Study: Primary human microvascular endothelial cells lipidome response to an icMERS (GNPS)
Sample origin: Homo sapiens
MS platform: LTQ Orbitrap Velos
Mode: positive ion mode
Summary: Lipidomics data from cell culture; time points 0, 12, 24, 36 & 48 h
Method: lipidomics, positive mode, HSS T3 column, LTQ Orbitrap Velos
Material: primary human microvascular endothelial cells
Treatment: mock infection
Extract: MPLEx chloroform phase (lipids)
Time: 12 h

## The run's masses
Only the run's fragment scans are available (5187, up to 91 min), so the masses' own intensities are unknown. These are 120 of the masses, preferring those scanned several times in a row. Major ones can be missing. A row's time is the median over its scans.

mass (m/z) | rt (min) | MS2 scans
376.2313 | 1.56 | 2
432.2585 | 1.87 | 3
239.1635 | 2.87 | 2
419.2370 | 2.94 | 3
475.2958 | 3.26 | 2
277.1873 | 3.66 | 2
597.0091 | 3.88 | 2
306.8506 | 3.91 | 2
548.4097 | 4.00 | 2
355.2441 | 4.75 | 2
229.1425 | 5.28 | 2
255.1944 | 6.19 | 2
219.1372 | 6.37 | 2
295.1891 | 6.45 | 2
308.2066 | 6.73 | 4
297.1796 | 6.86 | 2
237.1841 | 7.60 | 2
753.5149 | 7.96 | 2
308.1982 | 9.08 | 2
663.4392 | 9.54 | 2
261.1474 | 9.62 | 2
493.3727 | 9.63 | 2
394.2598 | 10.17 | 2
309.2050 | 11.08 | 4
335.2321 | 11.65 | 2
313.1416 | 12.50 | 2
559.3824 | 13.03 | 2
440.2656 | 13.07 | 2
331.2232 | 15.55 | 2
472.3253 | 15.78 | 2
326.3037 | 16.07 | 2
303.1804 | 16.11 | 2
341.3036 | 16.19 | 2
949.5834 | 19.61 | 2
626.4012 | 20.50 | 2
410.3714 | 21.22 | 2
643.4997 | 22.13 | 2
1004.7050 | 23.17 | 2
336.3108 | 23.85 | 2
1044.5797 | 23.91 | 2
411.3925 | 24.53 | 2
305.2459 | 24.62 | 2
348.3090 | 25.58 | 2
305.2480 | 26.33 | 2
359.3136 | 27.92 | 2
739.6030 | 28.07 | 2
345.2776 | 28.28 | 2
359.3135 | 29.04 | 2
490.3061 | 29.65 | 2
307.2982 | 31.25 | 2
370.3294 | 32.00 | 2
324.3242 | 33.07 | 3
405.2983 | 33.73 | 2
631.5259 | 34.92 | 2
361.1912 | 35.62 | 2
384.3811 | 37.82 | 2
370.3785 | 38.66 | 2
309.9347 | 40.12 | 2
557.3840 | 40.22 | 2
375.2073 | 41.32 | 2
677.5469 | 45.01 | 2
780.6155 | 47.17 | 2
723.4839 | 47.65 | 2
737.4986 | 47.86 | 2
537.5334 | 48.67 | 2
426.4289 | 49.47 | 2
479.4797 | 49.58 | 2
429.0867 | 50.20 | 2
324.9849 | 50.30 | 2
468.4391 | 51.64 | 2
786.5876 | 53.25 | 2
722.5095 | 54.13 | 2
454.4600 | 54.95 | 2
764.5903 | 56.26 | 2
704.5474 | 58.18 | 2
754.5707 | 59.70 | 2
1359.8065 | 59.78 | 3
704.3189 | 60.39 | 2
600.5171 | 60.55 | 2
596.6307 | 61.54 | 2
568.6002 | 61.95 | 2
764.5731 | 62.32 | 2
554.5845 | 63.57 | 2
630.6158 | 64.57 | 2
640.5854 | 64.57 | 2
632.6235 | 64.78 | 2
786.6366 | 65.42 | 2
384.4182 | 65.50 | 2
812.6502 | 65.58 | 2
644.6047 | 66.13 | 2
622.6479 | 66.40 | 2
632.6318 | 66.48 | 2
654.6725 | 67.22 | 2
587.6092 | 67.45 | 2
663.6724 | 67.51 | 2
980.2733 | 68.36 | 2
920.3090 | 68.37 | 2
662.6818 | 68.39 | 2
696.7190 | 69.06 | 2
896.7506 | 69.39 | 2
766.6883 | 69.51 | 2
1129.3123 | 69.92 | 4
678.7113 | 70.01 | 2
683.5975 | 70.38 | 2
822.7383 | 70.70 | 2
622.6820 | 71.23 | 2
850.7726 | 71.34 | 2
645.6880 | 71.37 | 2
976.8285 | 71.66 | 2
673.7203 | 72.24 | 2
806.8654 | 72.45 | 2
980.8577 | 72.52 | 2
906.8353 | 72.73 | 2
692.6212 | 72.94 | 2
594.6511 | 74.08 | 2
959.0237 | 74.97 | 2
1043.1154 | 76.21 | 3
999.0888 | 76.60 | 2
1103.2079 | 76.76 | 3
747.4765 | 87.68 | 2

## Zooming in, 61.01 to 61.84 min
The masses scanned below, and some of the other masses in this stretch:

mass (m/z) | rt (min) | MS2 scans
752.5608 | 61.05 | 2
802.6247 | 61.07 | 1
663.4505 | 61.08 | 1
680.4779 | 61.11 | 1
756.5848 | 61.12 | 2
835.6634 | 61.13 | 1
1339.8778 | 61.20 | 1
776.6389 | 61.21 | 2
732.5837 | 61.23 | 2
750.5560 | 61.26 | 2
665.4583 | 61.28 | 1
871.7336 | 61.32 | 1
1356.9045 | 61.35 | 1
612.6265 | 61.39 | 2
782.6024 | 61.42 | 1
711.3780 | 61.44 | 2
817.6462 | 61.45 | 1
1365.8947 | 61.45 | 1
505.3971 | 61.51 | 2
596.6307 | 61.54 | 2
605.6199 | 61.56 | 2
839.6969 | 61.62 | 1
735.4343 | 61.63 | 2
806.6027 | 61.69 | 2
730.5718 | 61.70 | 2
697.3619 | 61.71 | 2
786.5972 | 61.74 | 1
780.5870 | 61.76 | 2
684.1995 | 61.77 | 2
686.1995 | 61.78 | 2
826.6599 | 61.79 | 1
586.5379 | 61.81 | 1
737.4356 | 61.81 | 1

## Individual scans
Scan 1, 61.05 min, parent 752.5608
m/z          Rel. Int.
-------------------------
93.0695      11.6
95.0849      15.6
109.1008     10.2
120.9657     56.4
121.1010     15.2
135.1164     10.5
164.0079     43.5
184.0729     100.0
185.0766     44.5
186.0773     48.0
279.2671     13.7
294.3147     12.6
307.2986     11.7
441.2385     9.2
Small ions: 135.1164 C10H15+, 121.1010 C9H13+, 109.1008 C8H13+, 95.0849 C7H11+, 93.0695 C7H9+.

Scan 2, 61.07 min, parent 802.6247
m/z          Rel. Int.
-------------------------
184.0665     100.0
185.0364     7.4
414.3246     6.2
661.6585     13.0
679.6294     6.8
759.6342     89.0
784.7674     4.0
Tentative composition C45H89NO8P+. This scan alone may not settle the call.

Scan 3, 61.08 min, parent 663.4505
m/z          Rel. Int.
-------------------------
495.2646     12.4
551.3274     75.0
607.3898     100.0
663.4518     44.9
Likely Tris(2,4-di-tert-butylphenyl)phosphate, CC(C)(C)c1ccc(OP(=O)(Oc2ccc(C(C)(C)C)cc2C(C)(C)C)Oc2ccc(C(C)(C)C)cc2C(C)(C)C)c(C(C)(C)C)c1 (C42H63O4P, [M+H]+). Estimated probability 0.78. Likely class: Organic phosphoric acids and derivatives.
Candidates for C42H63O4P [M+H]+, with the chance of each: Tris(2,4-di-tert-butylphenyl)phosphate, CC(C)(C)c1ccc(OP(=O)(Oc2ccc(C(C)(C)C)cc2C(C)(C)C)Oc2ccc(C(C)(C)C)cc2C(C)(C)C)c(C(C)(C)C)c1: 78%; none of these: 22%
Fragment ions: 495.2646: C30H40O4P+ (C12H24 lost); 551.3274: C34H48O4P+ (C8H16 lost); 607.3898: C38H56O4P+ (C4H8 lost); 663.4518: precursor

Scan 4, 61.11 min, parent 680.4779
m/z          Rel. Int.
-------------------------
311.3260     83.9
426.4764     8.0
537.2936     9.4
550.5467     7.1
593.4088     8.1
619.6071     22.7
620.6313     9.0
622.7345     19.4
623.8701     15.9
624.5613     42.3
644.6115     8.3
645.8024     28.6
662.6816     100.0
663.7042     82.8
Tentative composition C42H67NO4P+. This ion alone may not settle the call. Some main peaks are unassigned, so the spectrum may be mixed.

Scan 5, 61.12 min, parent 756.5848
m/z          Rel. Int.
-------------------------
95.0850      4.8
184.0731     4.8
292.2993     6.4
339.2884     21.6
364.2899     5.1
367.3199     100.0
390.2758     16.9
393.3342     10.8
Composition C43H83NO7P+; not identified further. Estimated probability 0.99.
Fragment ions: 95.0850: C7H11+; 184.0731: C5H15NO4P+; 292.2993: C20H38N+; 339.2884: C21H39O3+; 367.3199: C23H43O3+; 390.2758: C20H41NO4P+; 393.3342: C25H45O3+

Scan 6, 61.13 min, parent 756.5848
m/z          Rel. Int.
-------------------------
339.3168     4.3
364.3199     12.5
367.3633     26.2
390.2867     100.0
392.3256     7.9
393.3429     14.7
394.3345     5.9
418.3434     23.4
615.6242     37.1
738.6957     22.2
Tentative composition C43H83NO7P+. This scan alone may not settle the call. Estimated probability 0.63.
Fragment ions: 364.3199: C23H42NO2+; 392.3256: C21H47NO3P+; 418.3434: C23H49NO3P+

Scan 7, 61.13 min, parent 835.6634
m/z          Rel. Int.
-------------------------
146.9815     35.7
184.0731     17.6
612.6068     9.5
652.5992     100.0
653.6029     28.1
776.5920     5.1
C47H93N2NaO6P+; most likely C47H93N2O6P as [M+Na]+. No structure assigned. Estimated probability 0.95.
Fragment ions: 146.9815: C2H5NaO4P+; 612.6068: C42H78NO+; 776.5920: C44H84NNaO6P+ (C3H9N lost)

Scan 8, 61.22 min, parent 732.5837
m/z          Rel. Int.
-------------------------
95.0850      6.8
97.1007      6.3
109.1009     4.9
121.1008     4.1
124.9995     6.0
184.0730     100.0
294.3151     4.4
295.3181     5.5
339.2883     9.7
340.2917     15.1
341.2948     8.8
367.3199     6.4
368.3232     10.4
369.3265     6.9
ether phosphatidylcholine; PC O-33:1; C41H82NO7P; [M+H]+.
Fragment ions: 95.0850: C7H11+; 97.1007: C7H13+; 109.1009: C8H13+; 121.1008: C9H13+; 124.9995: C2H6O4P+; 184.0730: C5H15NO4P+; 294.3151: C20H40N+; 339.2883: C21H39O3+; 367.3199: C23H43O3+

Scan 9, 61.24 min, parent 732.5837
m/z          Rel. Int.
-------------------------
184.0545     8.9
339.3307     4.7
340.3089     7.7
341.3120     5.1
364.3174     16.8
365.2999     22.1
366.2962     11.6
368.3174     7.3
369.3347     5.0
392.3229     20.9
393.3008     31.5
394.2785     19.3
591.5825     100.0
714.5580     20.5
Tentative composition C41H83NO7P+. This scan alone may not settle the call. Estimated probability 0.64.
Fragment ions: 369.3347: C23H45O3+

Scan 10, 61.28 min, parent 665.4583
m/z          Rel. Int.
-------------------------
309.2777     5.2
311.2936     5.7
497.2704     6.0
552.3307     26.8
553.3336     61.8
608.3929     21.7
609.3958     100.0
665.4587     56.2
Tentative composition C42H64O4P+. The selected precursor is its M+2 isotope peak.

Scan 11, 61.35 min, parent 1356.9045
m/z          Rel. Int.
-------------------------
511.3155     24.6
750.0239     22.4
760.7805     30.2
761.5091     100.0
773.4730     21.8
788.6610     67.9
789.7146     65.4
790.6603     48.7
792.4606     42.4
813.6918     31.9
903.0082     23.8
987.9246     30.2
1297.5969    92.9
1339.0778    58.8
Tentative composition C68H130N3O23+. This ion alone may not settle the call. Some main peaks are unassigned, so the spectrum may be mixed.

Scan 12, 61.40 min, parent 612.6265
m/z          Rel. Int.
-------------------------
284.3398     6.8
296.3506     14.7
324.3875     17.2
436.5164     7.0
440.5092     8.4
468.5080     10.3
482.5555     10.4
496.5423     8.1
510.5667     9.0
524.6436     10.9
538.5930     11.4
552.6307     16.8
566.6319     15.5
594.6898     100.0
Reads as inorganic or metal-containing ion. Estimated probability 0.65.

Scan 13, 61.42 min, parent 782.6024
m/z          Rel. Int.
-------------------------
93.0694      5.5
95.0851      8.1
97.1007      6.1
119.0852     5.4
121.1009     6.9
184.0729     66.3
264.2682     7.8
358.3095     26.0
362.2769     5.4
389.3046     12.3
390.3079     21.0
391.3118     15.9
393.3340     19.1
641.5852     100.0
Composition C45H85NO7P+; not identified further. Estimated probability 0.99. Likely class: Glycerophospholipids.
Fragment ions: 93.0694: C7H9+; 95.0851: C7H11+; 97.1007: C7H13+; 119.0852: C9H11+; 121.1009: C9H13+; 184.0729: C5H15NO4P+; 264.2682: C18H34N+; 358.3095: C24H40NO+; 389.3046: C25H41O3+; 393.3340: C25H45O3+; 641.5852: C43H77O3+ (C2H8NO4P lost)

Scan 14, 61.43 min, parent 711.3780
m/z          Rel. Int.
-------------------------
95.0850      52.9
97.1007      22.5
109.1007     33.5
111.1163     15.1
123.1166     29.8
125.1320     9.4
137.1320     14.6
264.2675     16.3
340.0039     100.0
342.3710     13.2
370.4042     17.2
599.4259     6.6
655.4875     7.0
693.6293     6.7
Small ions: 137.1320 C10H17+, 125.1320 C9H17+, 123.1166 C9H15+, 111.1163 C8H15+, 109.1007 C8H13+, 97.1007 C7H13+, 95.0850 C7H11+.

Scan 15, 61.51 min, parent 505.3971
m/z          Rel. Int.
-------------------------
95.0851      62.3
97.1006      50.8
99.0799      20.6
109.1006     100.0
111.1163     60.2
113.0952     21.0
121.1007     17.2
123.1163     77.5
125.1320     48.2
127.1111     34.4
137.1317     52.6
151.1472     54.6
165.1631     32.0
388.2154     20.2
Small ions: 165.1631 C12H21+, 151.1472 C11H19+, 137.1317 C10H17+, 125.1320 C9H17+, 123.1163 C9H15+, 121.1007 C9H13+, 111.1163 C8H15+, 109.1006 C8H13+, 97.1006 C7H13+, 95.0851 C7H11+.

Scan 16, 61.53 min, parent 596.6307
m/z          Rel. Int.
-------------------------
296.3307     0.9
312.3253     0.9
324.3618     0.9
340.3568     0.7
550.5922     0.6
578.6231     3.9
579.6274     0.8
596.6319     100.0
Composition C39H82NO2+; not identified further. Estimated probability 0.98.
Fragment ions: 296.3307: C20H42N+; 312.3253: C20H42NO+; 324.3618: C22H46N+; 340.3568: C22H46NO+; 550.5922: C37H76NO+ (C2H6O lost); 578.6231: C39H80NO+ (H2O lost); 596.6319: precursor

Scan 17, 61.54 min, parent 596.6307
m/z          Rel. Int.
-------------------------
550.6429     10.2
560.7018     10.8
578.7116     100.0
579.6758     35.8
Tentative composition C39H82NO2+.

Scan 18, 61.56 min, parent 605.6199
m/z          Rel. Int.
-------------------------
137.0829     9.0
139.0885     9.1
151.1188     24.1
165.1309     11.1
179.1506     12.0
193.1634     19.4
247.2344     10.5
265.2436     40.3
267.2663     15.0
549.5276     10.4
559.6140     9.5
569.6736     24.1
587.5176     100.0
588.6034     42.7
Tentative composition C41H81O2+. This scan alone may not settle the call.

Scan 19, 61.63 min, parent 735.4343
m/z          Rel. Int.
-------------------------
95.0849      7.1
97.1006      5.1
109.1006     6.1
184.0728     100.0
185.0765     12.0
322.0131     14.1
Small ions: 109.1006 C8H13+, 97.1006 C7H13+, 95.0849 C7H11+.

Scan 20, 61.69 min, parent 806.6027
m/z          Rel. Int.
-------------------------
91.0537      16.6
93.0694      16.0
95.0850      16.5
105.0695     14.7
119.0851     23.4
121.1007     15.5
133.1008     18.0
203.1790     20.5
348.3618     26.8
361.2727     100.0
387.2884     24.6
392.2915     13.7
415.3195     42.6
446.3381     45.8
Composition C47H85NO7P+; not identified further. Estimated probability 0.97. Likely class: Glycerophospholipids.
Fragment ions: 91.0537: C7H7+; 93.0694: C7H9+; 95.0850: C7H11+; 105.0695: C8H9+; 119.0851: C9H11+; 121.1007: C9H13+; 133.1008: C10H13+; 203.1790: C15H23+; 348.3618: C24H46N+; 361.2727: C23H37O3+; 387.2884: C25H39O3+; 392.2915: C20H43NO4P+; 415.3195: C27H43O3+; 446.3381: C24H49NO4P+

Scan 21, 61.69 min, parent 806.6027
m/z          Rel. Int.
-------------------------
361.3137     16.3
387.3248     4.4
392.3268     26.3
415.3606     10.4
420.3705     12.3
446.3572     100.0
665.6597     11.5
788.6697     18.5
Tentative composition C47H85NO7P+.

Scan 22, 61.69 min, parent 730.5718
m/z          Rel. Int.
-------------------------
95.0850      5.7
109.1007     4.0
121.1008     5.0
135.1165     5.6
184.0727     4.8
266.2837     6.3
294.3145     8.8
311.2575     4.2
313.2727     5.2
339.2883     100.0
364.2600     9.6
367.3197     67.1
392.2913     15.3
Composition C41H81NO7P+; not identified further. Estimated probability 0.99.
Fragment ions: 95.0850: C7H11+; 109.1007: C8H13+; 121.1008: C9H13+; 135.1165: C10H15+; 184.0727: C5H15NO4P+; 266.2837: C18H36N+; 294.3145: C20H40N+; 311.2575: C19H35O3+; 313.2727: C19H37O3+; 339.2883: C21H39O3+; 364.2600: C18H39NO4P+; 367.3197: C23H43O3+; 392.2913: C20H43NO4P+

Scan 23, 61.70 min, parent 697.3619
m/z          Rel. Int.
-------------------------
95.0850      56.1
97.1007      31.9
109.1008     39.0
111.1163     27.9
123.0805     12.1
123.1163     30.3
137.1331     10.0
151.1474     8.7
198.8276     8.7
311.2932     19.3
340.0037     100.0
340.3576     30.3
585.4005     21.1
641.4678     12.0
Small ions: 151.1474 C11H19+, 123.1163 C9H15+, 123.0805 C8H11O+, 111.1163 C8H15+, 109.1008 C8H13+, 97.1007 C7H13+, 95.0850 C7H11+.

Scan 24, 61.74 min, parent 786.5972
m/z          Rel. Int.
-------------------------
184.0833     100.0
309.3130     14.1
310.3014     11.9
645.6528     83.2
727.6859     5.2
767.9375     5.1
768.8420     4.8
Tentative composition C44H85NO8P+. This scan alone may not settle the call.

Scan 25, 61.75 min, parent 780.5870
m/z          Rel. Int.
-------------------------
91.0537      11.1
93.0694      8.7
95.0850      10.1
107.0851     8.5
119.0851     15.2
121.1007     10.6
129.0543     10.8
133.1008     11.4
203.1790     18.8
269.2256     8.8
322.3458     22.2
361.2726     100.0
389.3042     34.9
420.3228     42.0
Composition C45H83NO7P+; not identified further. Estimated probability 1.00.
Fragment ions: 91.0537: C7H7+; 93.0694: C7H9+; 95.0850: C7H11+; 107.0851: C8H11+; 119.0851: C9H11+; 121.1007: C9H13+; 129.0543: C6H9O3+; 133.1008: C10H13+; 203.1790: C15H23+; 269.2256: C20H29+; 322.3458: C22H44N+; 361.2726: C23H37O3+; 389.3042: C25H41O3+

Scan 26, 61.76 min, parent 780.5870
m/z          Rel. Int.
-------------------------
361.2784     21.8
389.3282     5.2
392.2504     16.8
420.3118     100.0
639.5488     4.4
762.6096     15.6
Tentative composition C45H83NO7P+. Estimated probability 0.75.

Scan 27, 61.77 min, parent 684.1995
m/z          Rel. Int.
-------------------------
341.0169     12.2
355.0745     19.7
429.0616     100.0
Reads as siloxane background ion. This scan alone may not settle the call. Estimated probability 0.93.

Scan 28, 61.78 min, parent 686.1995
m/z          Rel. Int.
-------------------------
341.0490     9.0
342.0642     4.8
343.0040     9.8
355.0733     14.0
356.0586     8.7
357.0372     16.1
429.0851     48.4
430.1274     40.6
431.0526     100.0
Reads as siloxane background ion. This scan alone may not settle the call. Estimated probability 0.93.

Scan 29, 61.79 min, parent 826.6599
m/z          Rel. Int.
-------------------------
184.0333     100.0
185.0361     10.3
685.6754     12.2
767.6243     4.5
Tentative composition C48H93NO7P+. This scan alone may not settle the call. Some main peaks are unassigned, so the spectrum may be mixed.

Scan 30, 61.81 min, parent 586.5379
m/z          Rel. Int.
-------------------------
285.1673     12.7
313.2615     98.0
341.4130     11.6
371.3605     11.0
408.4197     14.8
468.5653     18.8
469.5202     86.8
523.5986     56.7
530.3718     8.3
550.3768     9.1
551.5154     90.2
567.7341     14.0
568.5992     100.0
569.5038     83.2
Tentative composition C35H72NO5+.

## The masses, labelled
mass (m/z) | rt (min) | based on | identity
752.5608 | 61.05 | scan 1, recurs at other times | unassigned (perhaps background, or a peak's tail)
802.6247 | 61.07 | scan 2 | tentatively C45H89NO8P+
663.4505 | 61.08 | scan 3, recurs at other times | likely Tris(2,4-di-tert-butylphenyl)phosphate, C42H63O4P [M+H]+, usually a lab contaminant (perhaps background, or a peak's tail)
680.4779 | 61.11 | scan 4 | tentatively C42H67NO4P+ (the spectrum may be mixed)
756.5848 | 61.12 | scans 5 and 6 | C43H83NO7P+
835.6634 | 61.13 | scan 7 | probably C47H93N2O6P [M+Na]+
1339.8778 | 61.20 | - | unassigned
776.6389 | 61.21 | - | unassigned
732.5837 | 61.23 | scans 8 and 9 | PC O-33:1, C41H82NO7P [M+H]+
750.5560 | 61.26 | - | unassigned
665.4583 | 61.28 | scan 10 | perhaps an isotope peak of C42H64O4P+
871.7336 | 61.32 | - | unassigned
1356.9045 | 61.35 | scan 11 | tentatively C68H130N3O23+ (the spectrum may be mixed)
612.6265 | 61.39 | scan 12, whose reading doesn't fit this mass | unassigned
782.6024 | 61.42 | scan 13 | C45H85NO7P+
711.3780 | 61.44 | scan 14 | unassigned
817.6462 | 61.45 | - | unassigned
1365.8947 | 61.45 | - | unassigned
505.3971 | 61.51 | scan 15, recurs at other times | unassigned (perhaps background, or a peak's tail)
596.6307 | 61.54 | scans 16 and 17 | C39H82NO2+
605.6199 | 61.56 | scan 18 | tentatively C41H81O2+
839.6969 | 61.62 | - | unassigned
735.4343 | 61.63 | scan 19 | unassigned
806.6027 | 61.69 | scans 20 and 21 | C47H85NO7P+
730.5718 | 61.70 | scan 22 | C41H81NO7P+
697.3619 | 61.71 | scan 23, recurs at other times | unassigned (perhaps background, or a peak's tail)
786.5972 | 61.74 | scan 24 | tentatively C44H85NO8P+
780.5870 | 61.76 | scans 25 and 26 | C45H83NO7P+
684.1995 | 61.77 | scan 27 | probably a siloxane background ion
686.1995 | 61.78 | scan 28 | probably a siloxane background ion
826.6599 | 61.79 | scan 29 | tentatively C48H93NO7P+ (the spectrum may be mixed)
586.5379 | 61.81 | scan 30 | tentatively C35H72NO5+
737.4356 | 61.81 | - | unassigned